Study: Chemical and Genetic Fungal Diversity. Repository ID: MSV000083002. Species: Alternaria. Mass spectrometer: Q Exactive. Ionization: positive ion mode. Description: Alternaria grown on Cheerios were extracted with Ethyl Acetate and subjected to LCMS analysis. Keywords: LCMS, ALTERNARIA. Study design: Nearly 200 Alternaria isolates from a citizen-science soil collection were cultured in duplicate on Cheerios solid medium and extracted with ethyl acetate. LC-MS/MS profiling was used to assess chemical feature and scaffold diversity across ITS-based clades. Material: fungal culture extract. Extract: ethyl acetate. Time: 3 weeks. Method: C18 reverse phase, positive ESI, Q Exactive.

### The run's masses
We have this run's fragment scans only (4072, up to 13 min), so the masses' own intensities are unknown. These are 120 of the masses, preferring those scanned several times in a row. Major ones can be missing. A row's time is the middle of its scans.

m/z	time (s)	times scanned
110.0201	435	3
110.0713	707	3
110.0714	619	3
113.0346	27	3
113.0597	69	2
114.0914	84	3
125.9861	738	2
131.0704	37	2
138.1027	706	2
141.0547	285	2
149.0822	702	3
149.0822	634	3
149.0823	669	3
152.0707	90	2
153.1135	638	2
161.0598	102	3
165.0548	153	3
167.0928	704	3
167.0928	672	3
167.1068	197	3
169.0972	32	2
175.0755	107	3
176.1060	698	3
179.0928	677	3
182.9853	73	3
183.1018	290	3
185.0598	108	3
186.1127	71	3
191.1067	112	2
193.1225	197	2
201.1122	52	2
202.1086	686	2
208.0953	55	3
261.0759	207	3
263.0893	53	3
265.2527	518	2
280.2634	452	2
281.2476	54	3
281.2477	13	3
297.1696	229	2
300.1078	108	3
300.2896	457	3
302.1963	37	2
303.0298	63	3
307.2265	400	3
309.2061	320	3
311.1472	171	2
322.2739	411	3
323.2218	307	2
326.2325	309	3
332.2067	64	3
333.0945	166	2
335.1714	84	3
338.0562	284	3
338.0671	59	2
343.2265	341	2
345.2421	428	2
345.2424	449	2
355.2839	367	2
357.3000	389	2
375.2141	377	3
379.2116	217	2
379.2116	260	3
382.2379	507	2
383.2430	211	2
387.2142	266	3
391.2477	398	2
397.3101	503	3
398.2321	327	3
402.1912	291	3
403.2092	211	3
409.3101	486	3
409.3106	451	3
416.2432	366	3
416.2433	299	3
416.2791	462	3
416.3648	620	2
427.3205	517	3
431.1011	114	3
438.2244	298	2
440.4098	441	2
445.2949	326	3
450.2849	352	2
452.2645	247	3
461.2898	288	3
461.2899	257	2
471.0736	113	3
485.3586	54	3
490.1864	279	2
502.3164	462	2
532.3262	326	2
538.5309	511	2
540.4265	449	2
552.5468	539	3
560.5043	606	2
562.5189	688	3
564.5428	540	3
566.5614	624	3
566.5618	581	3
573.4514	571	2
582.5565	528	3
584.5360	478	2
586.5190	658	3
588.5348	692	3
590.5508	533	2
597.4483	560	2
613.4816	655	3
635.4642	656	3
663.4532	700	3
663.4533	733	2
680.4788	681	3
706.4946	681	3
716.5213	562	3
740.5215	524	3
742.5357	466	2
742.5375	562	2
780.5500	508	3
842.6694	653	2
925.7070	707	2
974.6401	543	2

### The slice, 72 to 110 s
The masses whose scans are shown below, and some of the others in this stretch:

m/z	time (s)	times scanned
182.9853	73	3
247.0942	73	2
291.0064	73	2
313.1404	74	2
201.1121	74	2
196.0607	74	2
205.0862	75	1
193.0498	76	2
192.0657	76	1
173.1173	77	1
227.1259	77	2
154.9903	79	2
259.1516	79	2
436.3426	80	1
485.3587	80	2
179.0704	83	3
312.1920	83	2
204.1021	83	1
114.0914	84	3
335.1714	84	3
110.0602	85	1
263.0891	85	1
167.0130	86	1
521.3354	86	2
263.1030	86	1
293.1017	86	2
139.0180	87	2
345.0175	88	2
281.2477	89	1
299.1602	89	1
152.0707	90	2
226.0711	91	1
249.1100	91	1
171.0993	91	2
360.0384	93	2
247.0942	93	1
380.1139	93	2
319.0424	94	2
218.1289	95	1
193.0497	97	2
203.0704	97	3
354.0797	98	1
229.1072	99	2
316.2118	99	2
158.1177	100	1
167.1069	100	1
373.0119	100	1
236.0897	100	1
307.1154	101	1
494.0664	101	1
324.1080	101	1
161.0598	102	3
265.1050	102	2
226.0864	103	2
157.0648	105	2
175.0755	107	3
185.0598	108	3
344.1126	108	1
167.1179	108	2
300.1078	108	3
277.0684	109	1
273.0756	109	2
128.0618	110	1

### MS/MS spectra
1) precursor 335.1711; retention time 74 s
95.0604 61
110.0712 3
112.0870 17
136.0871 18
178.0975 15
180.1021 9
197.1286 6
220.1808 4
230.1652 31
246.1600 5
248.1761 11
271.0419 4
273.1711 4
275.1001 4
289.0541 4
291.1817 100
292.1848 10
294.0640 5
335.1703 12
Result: Tentative formulas, best first: C16H23N4O4+, score 0.31. Losses from the precursor: CO2 to 291.1817. Low-mass fragments fit 136.0871 C7H10N3+, 112.0870 C5H10N3+, 95.0604 C5H7N2+.

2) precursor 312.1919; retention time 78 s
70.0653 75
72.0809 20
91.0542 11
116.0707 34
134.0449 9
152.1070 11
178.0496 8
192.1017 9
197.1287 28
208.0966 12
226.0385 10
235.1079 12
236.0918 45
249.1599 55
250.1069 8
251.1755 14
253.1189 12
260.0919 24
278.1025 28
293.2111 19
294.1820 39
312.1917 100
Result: Ion formula probably C15H26N3O4+. Confidence 0.81.
Peak formulas, by exact mass:
  70.0653 = C4H8N+
  72.0809 = C4H10N+
  91.0542 = C7H7+
  116.0707 = C5H10NO2+ (loss of C10H16N2O2)
  134.0449 = C4H8NO4+ (loss of C11H18N2)
  152.1070 = C9H14NO+ (loss of C6H12N2O3)
  192.1017 = C11H14NO2+ (loss of C4H12N2O2)
  197.1287 = C10H17N2O2+ (loss of C5H9NO2)
  208.0966 = C11H14NO3+ (loss of C4H12N2O)
  235.1079 = C12H15N2O3+
  249.1599 = C14H21N2O2+ (loss of CH5NO2)
  251.1755 = C14H23N2O2+ (loss of CH3NO2)
  253.1189 = C12H17N2O4+ (loss of C3H9N)
  294.1820 = C15H24N3O3+ (loss of H2O)
  312.1917 = precursor

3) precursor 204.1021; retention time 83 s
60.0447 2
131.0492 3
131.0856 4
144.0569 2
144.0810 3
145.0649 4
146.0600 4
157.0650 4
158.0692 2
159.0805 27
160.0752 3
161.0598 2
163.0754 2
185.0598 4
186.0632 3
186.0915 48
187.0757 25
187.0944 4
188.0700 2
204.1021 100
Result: The ion is C12H14NO2+. Confidence 1.00.
Peak formulas, by exact mass:
  131.0492 = C9H7O+ (loss of C3H7NO)
  131.0856 = C10H11+ (loss of C2H3NO2)
  144.0810 = C10H10N+ (loss of C2H4O2)
  145.0649 = C10H9O+ (loss of C2H5NO)
  146.0600 = C9H8NO+ (loss of C3H6O)
  157.0650 = C11H9O+ (loss of CH5NO)
  159.0805 = C11H11O+ (loss of CH3NO)
  160.0752 = C10H10NO+ (loss of C2H4O)
  186.0915 = C12H12NO+ (loss of H2O)
  187.0757 = C12H11O2+ (loss of NH3)
  204.1021 = precursor

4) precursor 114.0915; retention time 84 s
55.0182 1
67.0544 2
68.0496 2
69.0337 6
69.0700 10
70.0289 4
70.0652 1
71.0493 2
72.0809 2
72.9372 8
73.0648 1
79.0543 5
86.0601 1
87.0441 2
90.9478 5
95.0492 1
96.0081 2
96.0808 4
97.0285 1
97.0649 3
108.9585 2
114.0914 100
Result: Ion C6H12NO+, likely [M+H]+ of C6H11NO; structure open. Confidence 0.77.
Peak formulas, by exact mass:
  55.0182 = C3H3O+ (loss of C3H9N)
  67.0544 = C5H7+ (loss of CH5NO)
  68.0496 = C4H6N+ (loss of C2H6O)
  69.0337 = C4H5O+ (loss of C2H7N)
  69.0700 = C5H9+ (loss of CH3NO)
  70.0289 = C3H4NO+ (loss of C3H8)
  70.0652 = C4H8N+ (loss of C2H4O)
  71.0493 = C4H7O+ (loss of C2H5N)
  72.0809 = C4H10N+ (loss of C2H2O)
  73.0648 = C4H9O+ (loss of C2H3N)
  79.0543 = C6H7+ (loss of H2O + NH3)
  86.0601 = C4H8NO+ (loss of C2H4)
  96.0808 = C6H10N+ (loss of H2O)
  97.0649 = C6H9O+ (loss of NH3)
  114.0914 = precursor
Candidates for C6H11NO [M+H]+, with the chance of each:
  Caprolactam, OC1=NCCCCC1 (25%)
  3-iminohexan-2-one, CCCC(=N)C(C)=O (5%)
  something else (70%)

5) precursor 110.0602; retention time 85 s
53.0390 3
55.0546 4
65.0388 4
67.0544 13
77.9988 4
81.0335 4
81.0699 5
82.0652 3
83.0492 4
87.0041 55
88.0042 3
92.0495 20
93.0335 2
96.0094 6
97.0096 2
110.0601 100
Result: The ion is C6H8NO+. May be an in-source fragment.

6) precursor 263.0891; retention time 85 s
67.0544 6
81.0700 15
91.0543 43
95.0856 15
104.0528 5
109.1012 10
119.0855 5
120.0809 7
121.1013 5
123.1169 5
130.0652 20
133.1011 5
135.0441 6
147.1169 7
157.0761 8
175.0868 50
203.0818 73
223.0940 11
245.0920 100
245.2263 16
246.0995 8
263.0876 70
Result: The ion is C12H16NaO5+. A better scan would help confirm this. Much of the strong signal is not assigned to this ion.

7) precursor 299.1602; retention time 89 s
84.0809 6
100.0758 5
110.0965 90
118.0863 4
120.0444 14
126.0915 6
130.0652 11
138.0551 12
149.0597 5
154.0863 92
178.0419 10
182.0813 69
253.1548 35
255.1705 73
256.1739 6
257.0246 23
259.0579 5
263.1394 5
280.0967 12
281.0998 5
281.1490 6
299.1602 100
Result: Ion C14H23N2O5+, likely [M+H]+ of C14H22N2O5; structure open. Confidence 0.84.
Peak formulas, by exact mass:
  84.0809 = C5H10N+
  100.0758 = C5H10NO+ (loss of C9H13NO4)
  110.0965 = C7H12N+ (loss of C7H11NO5)
  118.0863 = C5H12NO2+ (loss of C9H11NO3)
  120.0444 = C7H6NO+ (loss of C7H17NO4)
  126.0915 = C7H12NO+ (loss of C7H11NO4)
  130.0652 = C9H8N+
  138.0551 = C7H8NO2+ (loss of C7H15NO3)
  149.0597 = C9H9O2+ (loss of C5H14N2O3)
  154.0863 = C8H12NO2+ (loss of C6H11NO3)
  182.0813 = C9H12NO3+ (loss of C5H11NO2)
  253.1548 = C13H21N2O3+ (loss of CH2O2)
  255.1705 = C13H23N2O3+ (loss of CO2)
  263.1394 = C14H19N2O3+ (loss of 2 H2O)
  281.1490 = C14H21N2O4+ (loss of H2O)
  299.1602 = precursor

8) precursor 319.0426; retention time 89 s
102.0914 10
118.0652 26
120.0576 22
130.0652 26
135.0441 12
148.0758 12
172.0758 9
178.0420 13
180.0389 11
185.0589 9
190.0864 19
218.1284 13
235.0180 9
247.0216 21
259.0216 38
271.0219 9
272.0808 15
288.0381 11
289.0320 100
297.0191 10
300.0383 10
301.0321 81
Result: Likely metal adduct ion. Confidence 0.62.

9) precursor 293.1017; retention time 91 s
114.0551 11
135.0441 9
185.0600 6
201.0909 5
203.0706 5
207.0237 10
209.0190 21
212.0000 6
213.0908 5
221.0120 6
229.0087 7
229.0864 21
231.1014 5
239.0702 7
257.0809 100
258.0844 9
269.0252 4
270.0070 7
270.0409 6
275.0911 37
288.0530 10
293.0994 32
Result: Tentatively Altenuene, COc1cc(O)c2c(c1)C1=CC(O)C(O)CC1(C)OC2=O (C15H16O6, [M+H]+). Confidence 0.60.
Peak formulas, by exact mass:
  135.0441 = C8H7O2+ (loss of C7H10O4)
  185.0600 = C12H9O2+ (loss of C3H8O4)
  201.0909 = C13H13O2+ (loss of C2H4O4)
  203.0706 = C12H11O3+ (loss of C3H6O3)
  213.0908 = C14H13O2+ (loss of CH4O4)
  229.0864 = C14H13O3+ (loss of CH2O2 + H2O)
  231.1014 = C14H15O3+ (loss of CH2O3)
  239.0702 = C15H11O3+ (loss of 3 H2O)
  257.0809 = C15H13O4+ (loss of 2 H2O)
  275.0911 = C15H15O5+ (loss of H2O)
  293.0994 = precursor
Candidates for C15H16O6 [M+H]+, with the chance of each:
  Altenuene, COc1cc(O)c2c(c1)C1=CC(O)C(O)CC1(C)OC2=O (60%)
  something else (40%)

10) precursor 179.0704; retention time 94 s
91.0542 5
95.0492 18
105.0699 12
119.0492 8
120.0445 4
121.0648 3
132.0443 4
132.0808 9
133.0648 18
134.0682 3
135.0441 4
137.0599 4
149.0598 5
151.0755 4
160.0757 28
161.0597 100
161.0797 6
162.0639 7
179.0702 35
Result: Ion C10H11O3+, likely [M+H]+ of C10H10O3; structure open. Confidence 0.79.
Peak formulas, by exact mass:
  91.0542 = C7H7+ (loss of C3H4O3)
  95.0492 = C6H7O+ (loss of C4H4O2)
  105.0699 = C8H9+ (loss of C2H2O3)
  119.0492 = C8H7O+ (loss of C2H4O2)
  133.0648 = C9H9O+ (loss of CH2O2)
  137.0599 = C8H9O2+ (loss of C2H2O)
  149.0598 = C9H9O2+ (loss of CH2O)
  151.0755 = C9H11O2+ (loss of CO)
  161.0597 = C10H9O2+ (loss of H2O)
  179.0702 = precursor

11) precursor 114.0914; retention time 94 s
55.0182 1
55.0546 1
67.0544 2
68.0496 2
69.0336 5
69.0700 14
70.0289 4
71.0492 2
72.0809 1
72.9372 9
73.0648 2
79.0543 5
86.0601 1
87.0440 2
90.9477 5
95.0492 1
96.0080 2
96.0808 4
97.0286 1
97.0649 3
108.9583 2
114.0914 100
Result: Ion C6H12NO+, likely [M+H]+ of C6H11NO; structure open. Confidence 0.77.
Peak formulas, by exact mass:
  55.0182 = C3H3O+ (loss of C3H9N)
  55.0546 = C4H7+ (loss of C2H5NO)
  67.0544 = C5H7+ (loss of CH5NO)
  68.0496 = C4H6N+ (loss of C2H6O)
  69.0336 = C4H5O+ (loss of C2H7N)
  69.0700 = C5H9+ (loss of CH3NO)
  70.0289 = C3H4NO+ (loss of C3H8)
  71.0492 = C4H7O+ (loss of C2H5N)
  72.0809 = C4H10N+ (loss of C2H2O)
  73.0648 = C4H9O+ (loss of C2H3N)
  79.0543 = C6H7+ (loss of H2O + NH3)
  86.0601 = C4H8NO+ (loss of C2H4)
  96.0808 = C6H10N+ (loss of H2O)
  97.0649 = C6H9O+ (loss of NH3)
  114.0914 = precursor
Candidates for C6H11NO [M+H]+, with the chance of each:
  Caprolactam, OC1=NCCCCC1 (25%)
  3-iminohexan-2-one, CCCC(=N)C(C)=O (5%)
  something else (70%)

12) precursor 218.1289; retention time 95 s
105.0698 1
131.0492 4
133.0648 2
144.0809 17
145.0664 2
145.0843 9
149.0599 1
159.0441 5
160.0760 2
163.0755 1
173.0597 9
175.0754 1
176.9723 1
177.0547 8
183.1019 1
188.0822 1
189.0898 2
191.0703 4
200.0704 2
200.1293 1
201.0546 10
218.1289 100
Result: Low-mass fragments fit 144.0809 C10H10N+, 105.0698 C8H9+.

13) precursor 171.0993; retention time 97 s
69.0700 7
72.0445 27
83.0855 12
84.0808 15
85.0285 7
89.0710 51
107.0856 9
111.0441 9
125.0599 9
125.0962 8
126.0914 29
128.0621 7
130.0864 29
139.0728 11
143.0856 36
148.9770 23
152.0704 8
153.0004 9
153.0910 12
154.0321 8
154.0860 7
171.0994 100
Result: Ion formula probably C5H11N6O+. The call may need more than this one scan.

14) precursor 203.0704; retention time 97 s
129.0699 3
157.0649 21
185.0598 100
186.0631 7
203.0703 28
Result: The ion is C12H11O3+. Confidence 1.00.
Peak formulas, by exact mass:
  157.0649 = C11H9O+ (loss of CH2O2)
  185.0598 = C12H9O2+ (loss of H2O)
  203.0703 = precursor

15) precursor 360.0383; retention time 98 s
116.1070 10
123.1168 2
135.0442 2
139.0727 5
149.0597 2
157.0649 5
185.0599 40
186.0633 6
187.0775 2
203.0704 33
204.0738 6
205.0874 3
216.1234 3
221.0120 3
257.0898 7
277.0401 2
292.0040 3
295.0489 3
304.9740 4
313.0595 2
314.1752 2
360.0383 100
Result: Low-mass fragments fit 123.1168 C9H15+, 116.1070 C6H14NO+.

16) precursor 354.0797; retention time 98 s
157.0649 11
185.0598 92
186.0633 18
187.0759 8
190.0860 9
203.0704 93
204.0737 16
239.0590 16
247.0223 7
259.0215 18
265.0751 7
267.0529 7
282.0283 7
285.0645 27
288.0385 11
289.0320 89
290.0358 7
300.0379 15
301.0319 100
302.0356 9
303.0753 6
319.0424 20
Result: Likely calcium adduct ion: CaC13H20N3O4S+. Confidence 0.58.

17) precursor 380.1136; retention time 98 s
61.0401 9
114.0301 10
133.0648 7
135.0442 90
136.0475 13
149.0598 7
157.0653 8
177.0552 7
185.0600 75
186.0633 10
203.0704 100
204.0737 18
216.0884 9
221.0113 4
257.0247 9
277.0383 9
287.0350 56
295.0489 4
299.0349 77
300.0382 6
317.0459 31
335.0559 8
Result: Not annotated.

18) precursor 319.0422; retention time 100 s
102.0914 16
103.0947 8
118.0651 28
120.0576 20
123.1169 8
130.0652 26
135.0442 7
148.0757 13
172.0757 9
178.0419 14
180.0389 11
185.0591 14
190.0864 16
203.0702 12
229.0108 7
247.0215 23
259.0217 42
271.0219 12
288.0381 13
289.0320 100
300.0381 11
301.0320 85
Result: Likely metal adduct ion. Confidence 0.62.

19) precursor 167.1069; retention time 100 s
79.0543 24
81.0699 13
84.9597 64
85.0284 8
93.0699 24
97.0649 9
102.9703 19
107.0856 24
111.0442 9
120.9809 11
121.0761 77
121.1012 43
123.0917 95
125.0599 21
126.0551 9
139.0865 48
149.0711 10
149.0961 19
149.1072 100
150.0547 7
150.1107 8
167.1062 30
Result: Ion C10H15O2+, likely [M+H]+ of C10H14O2; structure open. Much of the strong signal is not assigned to this ion.

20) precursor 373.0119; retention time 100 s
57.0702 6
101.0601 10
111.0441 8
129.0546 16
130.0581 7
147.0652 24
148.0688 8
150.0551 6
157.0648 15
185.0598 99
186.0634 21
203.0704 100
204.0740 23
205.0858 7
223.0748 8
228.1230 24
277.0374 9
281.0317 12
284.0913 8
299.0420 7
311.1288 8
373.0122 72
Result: Ion C13H16Cl2KN2O4+, likely [M+K]+ of C13H16Cl2N2O4; structure open. This ion alone may not settle the call. Confidence 0.73.
Peak formulas, by exact mass:
  57.0702 = C4H9+
  101.0601 = C5H9O2+
  111.0441 = C6H7O2+
  129.0546 = C6H9O3+
  147.0652 = C6H11O4+
  150.0551 = C8H8NO2+
  157.0648 = C11H9O+
  203.0704 = C12H11O3+
  205.0858 = C12H13O3+ (loss of CH3Cl2KN2O)
  373.0122 = precursor

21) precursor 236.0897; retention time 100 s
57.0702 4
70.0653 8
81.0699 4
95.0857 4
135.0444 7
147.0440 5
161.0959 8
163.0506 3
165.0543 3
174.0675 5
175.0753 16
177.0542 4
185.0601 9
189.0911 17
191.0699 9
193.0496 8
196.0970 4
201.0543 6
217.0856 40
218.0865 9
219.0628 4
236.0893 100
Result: The ion is C10H15NNaO4+. This ion alone may not settle the call.

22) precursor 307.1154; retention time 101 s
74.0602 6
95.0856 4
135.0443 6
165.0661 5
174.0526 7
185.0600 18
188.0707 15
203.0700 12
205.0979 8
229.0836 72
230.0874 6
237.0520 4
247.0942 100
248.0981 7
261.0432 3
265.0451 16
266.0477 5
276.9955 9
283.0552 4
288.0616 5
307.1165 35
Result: Ion C14H20NaO6+, likely [M+Na]+ of C14H20O6; structure open. Confidence 0.87.
Peak formulas, by exact mass:
  95.0856 = C7H11+
  135.0443 = C8H7O2+ (loss of C6H13NaO4)
  185.0600 = C12H9O2+
  203.0700 = C12H11O3+
  229.0836 = C12H14NaO3+ (loss of C2H6O3)
  247.0942 = C12H16NaO4+ (loss of C2H4O2)
  307.1165 = precursor

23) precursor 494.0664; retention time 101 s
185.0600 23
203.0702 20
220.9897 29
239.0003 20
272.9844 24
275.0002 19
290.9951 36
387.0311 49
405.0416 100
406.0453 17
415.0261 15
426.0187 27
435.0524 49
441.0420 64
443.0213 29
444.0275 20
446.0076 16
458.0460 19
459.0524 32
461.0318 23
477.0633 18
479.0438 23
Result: Tentative formulas, best first: C26H17NNaO6S+, score 0.10. Losses from the precursor: 2 H2O to 458.0460.

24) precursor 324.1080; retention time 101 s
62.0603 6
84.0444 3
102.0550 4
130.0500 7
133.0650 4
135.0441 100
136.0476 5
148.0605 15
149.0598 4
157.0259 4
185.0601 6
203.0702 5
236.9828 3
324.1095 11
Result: Ion C15H18NO7+, likely [M+H]+ of C15H17NO7; structure open. Confidence 0.93.
Peak formulas, by exact mass:
  62.0603 = C2H8NO+
  102.0550 = C4H8NO2+
  130.0500 = C5H8NO3+ (loss of C10H10O4)
  135.0441 = C8H7O2+ (loss of C7H11NO5)
  148.0605 = C5H10NO4+ (loss of C10H8O3)
  149.0598 = C9H9O2+ (loss of C6H9NO5)
  185.0601 = C12H9O2+ (loss of C3H9NO5)
  203.0702 = C12H11O3+ (loss of C3H7NO4)
  324.1095 = precursor

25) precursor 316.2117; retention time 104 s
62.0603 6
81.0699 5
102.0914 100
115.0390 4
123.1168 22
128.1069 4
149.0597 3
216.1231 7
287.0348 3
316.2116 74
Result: Ion C16H30NO5+, likely [M+H]+ of C16H29NO5; structure open. Confidence 0.90. Likely class: Fatty Acyls.
Peak formulas, by exact mass:
  62.0603 = C2H8NO+
  81.0699 = C6H9+
  102.0914 = C5H12NO+
  123.1168 = C9H15+ (loss of C7H15NO5)
  128.1069 = C7H14NO+ (loss of C9H16O4)
  216.1231 = C10H18NO4+ (loss of C6H12O)
  316.2116 = precursor
Candidates for C16H29NO5 [M+H]+, with the chance of each:
  COC(=O)CCC(=O)OCCN1C(C)(C)CC(O)CC1(C)C (11%)
  CC1(C)CC(OC(=O)CCCC(=O)O)CC(C)(C)N1CCO (in silico) (3%)
  COC(=O)CCC(=O)OC1CC(C)(C)N(CCO)C(C)(C)C1 (in silico) (3%)
  something else (83%)

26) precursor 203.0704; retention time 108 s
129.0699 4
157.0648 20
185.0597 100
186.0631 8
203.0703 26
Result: The ion is C12H11O3+. Confidence 1.00.
Peak formulas, by exact mass:
  157.0648 = C11H9O+ (loss of CH2O2)
  185.0597 = C12H9O2+ (loss of H2O)
  203.0703 = precursor

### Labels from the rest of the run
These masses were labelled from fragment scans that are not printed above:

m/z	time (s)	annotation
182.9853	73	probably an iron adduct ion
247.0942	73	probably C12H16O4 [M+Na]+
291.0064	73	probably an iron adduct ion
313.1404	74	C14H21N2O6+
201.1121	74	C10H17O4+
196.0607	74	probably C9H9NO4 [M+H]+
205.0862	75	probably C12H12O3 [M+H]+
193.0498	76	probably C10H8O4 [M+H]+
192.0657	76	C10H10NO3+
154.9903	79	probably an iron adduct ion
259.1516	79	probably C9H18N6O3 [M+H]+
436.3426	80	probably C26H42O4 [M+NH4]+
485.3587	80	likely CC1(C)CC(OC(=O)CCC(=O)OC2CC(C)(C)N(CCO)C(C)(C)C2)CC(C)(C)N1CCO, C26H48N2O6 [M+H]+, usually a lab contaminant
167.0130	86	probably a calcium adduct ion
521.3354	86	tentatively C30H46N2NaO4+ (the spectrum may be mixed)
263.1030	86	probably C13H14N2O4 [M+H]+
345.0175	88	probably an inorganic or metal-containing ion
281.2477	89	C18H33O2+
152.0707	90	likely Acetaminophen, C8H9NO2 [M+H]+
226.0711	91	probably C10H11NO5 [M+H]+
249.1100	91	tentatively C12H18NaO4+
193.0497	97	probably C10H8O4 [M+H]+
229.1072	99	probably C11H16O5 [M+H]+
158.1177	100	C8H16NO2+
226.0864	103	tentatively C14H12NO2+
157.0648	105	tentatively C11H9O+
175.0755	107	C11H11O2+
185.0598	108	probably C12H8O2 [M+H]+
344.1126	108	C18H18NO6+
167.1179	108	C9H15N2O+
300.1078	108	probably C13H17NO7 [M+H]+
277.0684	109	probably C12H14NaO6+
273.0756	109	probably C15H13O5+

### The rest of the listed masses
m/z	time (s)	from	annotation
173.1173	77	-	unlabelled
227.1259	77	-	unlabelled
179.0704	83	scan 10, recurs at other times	probably C10H10O3 [M+H]+ (perhaps background, or a peak's tail)
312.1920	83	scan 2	tentatively C15H26N3O4+
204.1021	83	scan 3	C12H14NO2+
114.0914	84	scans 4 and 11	probably C6H11NO [M+H]+
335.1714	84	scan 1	unlabelled
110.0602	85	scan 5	probably C6H8NO+
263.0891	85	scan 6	probably C12H16NaO5+ (the spectrum may be mixed)
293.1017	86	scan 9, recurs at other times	tentatively Altenuene, C15H16O6 [M+H]+ (perhaps background, or a peak's tail)
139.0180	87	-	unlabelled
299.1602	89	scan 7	probably C14H22N2O5 [M+H]+
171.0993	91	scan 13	tentatively C5H11N6O+
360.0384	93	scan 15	unlabelled
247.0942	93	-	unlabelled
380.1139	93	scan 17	unlabelled
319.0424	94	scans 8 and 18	probably a metal adduct ion
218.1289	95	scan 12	unlabelled
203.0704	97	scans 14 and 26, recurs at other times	C12H11O3+ (perhaps background, or a peak's tail)
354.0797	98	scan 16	probably a calcium adduct ion
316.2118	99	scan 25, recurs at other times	probably C16H29NO5 [M+H]+ (perhaps background, or a peak's tail)
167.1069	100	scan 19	probably C10H14O2 [M+H]+ (the spectrum may be mixed)
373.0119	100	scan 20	probably C13H16Cl2N2O4 [M+K]+
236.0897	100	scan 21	probably C10H15NNaO4+
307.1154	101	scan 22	probably C14H20O6 [M+Na]+
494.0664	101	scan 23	unlabelled
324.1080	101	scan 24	probably C15H17NO7 [M+H]+
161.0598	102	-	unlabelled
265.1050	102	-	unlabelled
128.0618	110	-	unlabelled